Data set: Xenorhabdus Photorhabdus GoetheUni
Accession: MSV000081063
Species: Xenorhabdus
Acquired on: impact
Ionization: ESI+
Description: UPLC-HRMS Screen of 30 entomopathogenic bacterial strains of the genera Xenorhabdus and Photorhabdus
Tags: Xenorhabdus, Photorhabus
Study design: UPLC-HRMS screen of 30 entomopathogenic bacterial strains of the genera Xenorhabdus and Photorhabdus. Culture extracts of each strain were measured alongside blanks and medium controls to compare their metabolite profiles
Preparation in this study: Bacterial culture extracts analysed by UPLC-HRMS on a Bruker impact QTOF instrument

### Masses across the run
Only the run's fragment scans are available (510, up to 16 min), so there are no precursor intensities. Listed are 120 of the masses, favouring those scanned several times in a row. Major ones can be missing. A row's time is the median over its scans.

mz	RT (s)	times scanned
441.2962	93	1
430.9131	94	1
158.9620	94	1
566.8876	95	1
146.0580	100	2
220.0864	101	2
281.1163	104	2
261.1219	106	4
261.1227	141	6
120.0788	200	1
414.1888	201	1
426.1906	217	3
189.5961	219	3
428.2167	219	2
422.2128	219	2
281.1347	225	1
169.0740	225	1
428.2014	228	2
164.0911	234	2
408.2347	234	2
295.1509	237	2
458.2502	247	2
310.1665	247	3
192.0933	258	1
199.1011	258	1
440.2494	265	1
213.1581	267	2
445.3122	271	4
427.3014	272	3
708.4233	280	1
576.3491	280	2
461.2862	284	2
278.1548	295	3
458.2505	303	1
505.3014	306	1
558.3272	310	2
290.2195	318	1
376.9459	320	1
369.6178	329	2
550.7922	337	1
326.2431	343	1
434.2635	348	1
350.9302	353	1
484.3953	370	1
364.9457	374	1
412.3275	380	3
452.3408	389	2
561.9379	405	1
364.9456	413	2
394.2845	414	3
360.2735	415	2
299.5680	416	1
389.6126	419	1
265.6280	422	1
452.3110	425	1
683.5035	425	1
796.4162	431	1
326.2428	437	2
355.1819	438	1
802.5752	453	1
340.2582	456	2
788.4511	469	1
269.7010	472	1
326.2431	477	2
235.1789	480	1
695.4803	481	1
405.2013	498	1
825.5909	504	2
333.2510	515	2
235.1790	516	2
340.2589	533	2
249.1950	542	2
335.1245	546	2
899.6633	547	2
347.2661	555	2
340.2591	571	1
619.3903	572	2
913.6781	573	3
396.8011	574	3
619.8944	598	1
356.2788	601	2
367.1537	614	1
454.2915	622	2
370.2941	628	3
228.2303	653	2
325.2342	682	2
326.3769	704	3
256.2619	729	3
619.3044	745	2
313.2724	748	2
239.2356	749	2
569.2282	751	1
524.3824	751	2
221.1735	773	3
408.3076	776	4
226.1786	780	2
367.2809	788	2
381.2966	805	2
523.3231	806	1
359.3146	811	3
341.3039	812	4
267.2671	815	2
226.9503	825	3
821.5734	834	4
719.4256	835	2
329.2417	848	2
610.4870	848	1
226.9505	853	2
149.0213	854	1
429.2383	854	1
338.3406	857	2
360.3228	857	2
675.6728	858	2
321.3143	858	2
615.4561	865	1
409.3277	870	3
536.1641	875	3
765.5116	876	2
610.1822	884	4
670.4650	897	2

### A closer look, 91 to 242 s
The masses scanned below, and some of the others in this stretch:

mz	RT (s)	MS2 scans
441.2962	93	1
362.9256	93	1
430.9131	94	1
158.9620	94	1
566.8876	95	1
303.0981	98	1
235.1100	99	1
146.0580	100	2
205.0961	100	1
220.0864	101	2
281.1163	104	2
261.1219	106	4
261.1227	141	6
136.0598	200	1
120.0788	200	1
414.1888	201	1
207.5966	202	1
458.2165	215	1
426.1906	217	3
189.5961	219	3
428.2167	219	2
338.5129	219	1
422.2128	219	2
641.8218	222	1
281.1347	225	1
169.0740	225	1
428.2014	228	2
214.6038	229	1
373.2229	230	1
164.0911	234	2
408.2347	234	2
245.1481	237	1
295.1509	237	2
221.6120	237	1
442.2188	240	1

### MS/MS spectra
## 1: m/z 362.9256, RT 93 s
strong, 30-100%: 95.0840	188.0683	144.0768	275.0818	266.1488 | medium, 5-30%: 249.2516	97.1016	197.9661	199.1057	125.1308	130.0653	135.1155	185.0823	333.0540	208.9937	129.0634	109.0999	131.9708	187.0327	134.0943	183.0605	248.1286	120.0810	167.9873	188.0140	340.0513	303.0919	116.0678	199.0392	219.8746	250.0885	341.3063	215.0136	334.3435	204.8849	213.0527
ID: Small ions: 125.1308 C9H17+, 116.0678 C5H10NO2+, 97.1016 C7H13+. No formula scored well. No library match.

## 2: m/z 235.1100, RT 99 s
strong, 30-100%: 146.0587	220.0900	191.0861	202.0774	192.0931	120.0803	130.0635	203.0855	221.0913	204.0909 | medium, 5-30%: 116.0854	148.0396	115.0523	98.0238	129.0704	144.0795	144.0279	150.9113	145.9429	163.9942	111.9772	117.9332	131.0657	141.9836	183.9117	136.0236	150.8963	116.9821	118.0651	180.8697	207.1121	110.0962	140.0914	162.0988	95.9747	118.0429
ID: Small ions: 110.0962 C7H12N+, 98.0238 C4H4NO2+. No formula scored well. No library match.

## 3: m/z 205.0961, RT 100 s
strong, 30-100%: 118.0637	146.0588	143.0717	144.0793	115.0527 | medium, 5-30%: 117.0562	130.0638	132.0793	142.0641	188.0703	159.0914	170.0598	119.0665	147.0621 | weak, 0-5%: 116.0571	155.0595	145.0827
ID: Neutral formula C11H12N2O2 ([M+H]+); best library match Tryptophan, SMILES NC(Cc1c[nH]c2ccccc12)C(=O)O. (Organoheterocyclic compounds / Indoles and derivatives)

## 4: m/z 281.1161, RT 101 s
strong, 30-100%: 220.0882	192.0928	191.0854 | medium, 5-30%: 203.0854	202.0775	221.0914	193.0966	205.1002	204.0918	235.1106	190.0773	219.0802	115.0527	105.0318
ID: xenofuranone, C18H16O3, [M+H]+, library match (level 2). SMILES COC1=C(c2ccccc2)C(Cc2ccccc2)OC1=O. Belongs to Organoheterocyclic compounds > Dihydrofurans.

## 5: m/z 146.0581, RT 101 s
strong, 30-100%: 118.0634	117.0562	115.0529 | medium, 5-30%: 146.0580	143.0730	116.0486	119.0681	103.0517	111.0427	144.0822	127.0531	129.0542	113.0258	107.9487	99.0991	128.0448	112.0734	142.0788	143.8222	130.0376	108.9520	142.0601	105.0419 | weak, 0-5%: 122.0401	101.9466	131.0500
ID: Mass differences fit CO to 118.0634. Ion formula probably C9H8NO+. May be an in-source fragment.

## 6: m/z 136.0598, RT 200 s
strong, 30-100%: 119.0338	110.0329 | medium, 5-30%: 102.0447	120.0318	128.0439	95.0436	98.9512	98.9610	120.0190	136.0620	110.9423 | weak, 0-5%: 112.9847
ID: Mass differences fit NH3 to 119.0338. Ion formula probably C4H10NO4+. A better scan would help confirm this.

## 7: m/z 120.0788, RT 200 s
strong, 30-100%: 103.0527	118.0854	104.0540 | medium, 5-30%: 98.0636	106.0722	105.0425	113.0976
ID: Mass differences fit NH3 to 103.0527. No formula scored well. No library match.

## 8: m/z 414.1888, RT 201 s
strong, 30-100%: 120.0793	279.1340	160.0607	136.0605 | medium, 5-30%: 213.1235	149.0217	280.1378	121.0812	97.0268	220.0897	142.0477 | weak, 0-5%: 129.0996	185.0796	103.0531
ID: Ion formula probably C19H24N7O4+.
Structure candidates for C19H23N7O4 [M+H]+, most likely first: 0.18 Nc1ncnc2c1ncn2C1OC(CNC(=O)C(N)Cc2ccccc2)C(O)C1O; 0.13 Nc1ncnc2c1ncn2C1OC(CO)C(NC(=O)C(N)Cc2ccccc2)C1O; 0.11 Nc1ncnc2c1ncn2C1OC(CO)C(O)C1NC(=O)C(N)Cc1ccccc1; 0.58 other

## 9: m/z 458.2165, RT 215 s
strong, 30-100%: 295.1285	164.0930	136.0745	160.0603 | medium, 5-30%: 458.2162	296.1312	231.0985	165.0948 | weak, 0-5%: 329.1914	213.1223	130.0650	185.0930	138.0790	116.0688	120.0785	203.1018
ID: Tentatively CN(C)c1ncnc2c1ncn2C1OC(CO)C(NC(=O)C(N)Cc2ccc(O)cc2)C1O (C21H27N7O5, [M+H]+).
Structure candidates for C21H27N7O5 [M+H]+, most likely first: 0.69 CN(C)c1ncnc2c1ncn2C1OC(CO)C(NC(=O)C(N)Cc2ccc(O)cc2)C1O; 0.31 other

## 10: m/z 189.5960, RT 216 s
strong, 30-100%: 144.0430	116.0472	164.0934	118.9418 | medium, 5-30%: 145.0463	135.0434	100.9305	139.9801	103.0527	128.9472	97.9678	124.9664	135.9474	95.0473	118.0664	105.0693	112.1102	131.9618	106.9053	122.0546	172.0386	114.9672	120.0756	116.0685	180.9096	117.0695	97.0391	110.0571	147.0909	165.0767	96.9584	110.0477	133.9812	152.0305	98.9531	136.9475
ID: No formula scored well. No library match.

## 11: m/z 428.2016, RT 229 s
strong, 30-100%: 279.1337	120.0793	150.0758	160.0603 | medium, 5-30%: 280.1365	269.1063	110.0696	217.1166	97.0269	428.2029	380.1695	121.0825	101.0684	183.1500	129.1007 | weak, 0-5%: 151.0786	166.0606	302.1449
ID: Small ions: 101.0684 C4H9N2O+. Formula candidates: C19H30N3O8+ 0.09. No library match.

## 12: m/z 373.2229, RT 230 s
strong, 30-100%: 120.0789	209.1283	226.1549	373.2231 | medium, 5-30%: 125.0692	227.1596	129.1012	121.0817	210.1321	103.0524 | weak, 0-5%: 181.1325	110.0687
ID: Ion C20H29N4O3+, likely [M+H]+ of C20H28N4O3; structure open. Class: Carboxylic acids and derivatives.

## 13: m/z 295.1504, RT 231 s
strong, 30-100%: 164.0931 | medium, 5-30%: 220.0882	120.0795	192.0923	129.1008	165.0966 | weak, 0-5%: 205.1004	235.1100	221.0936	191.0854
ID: No formula scored well. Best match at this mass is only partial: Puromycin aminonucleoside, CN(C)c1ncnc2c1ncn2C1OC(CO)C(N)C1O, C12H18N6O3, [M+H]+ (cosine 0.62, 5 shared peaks).

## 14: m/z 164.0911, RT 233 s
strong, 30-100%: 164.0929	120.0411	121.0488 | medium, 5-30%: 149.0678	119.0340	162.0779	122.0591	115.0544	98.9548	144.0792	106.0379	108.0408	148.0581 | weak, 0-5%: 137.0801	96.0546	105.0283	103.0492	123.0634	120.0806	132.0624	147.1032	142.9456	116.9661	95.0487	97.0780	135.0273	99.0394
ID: Mass differences fit C2H7N to 119.0340. Tentatively 6-dimethylaminopurine, CN(C)c1ncnc2nc[nH]c12 (C7H9N5, [M+H]+). Class: Imidazopyrimidines.
Structure candidates for C7H9N5 [M+H]+, most likely first: 0.63 6-dimethylaminopurine, CN(C)c1ncnc2nc[nH]c12; 0.37 other

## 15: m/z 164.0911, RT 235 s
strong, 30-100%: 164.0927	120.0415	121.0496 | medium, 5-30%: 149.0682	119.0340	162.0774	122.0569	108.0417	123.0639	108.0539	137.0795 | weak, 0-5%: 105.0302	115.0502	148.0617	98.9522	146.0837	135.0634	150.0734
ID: [M+H]+ of C7H9N5. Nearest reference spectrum 6-dimethylaminopurine, CN(C)c1ncnc2nc[nH]c12; the fit is partial, so an isomer is as likely. Compound class: Organoheterocyclic compounds / Imidazopyrimidines.

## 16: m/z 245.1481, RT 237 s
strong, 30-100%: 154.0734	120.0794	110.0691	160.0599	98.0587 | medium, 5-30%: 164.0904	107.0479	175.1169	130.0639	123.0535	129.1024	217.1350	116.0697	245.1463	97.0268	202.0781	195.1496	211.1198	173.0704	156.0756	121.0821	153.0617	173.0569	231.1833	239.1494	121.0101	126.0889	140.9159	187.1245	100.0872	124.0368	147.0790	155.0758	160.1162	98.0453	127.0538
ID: Small ions: 116.0697 C5H10NO2+. No formula scored well. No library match.

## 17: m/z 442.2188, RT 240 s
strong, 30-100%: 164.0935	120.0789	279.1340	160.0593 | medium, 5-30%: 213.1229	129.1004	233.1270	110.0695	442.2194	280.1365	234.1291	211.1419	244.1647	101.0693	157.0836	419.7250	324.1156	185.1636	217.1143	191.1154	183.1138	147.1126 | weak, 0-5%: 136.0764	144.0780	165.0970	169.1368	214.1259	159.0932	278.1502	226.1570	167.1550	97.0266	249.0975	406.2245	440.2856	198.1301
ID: Tentatively CN(C)c1ncnc2c1ncn2C1OC(CO)C(NC(=O)C(N)Cc2ccccc2)C1O (C21H27N7O4, [M+H]+).
Structure candidates for C21H27N7O4 [M+H]+, most likely first: 0.67 CN(C)c1ncnc2c1ncn2C1OC(CO)C(NC(=O)C(N)Cc2ccccc2)C1O; 0.33 other

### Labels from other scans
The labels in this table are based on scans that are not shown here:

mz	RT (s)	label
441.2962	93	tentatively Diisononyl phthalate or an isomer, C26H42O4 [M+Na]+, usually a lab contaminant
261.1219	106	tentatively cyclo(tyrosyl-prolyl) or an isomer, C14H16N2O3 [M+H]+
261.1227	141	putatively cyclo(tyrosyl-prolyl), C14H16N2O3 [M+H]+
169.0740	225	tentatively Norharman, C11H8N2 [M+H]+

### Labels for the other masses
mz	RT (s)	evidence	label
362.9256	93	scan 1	not assigned
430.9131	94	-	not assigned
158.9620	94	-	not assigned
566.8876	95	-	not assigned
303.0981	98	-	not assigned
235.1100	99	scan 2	not assigned
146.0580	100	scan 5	tentatively C9H8NO+
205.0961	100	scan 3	putatively Tryptophan, C11H12N2O2 [M+H]+
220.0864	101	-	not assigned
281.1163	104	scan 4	putatively xenofuranone, C18H16O3 [M+H]+
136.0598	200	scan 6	tentatively C4H10NO4+
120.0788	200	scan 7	not assigned
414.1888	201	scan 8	tentatively C19H24N7O4+
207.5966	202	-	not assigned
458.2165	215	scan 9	tentatively CN(C)c1ncnc2c1ncn2C1OC(CO)C(NC(=O)C(N)Cc2ccc(O)cc2)C1O, C21H27N7O5 [M+H]+
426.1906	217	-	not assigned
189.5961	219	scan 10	not assigned
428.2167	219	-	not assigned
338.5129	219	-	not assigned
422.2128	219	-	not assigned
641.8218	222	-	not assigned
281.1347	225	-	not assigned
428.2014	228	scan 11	not assigned
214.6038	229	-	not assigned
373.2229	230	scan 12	probably C20H28N4O3 [M+H]+
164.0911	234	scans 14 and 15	tentatively 6-dimethylaminopurine, C7H9N5 [M+H]+
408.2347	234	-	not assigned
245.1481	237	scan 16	not assigned
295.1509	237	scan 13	not assigned
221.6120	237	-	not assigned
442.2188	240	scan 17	tentatively CN(C)c1ncnc2c1ncn2C1OC(CO)C(NC(=O)C(N)Cc2ccccc2)C1O, C21H27N7O4 [M+H]+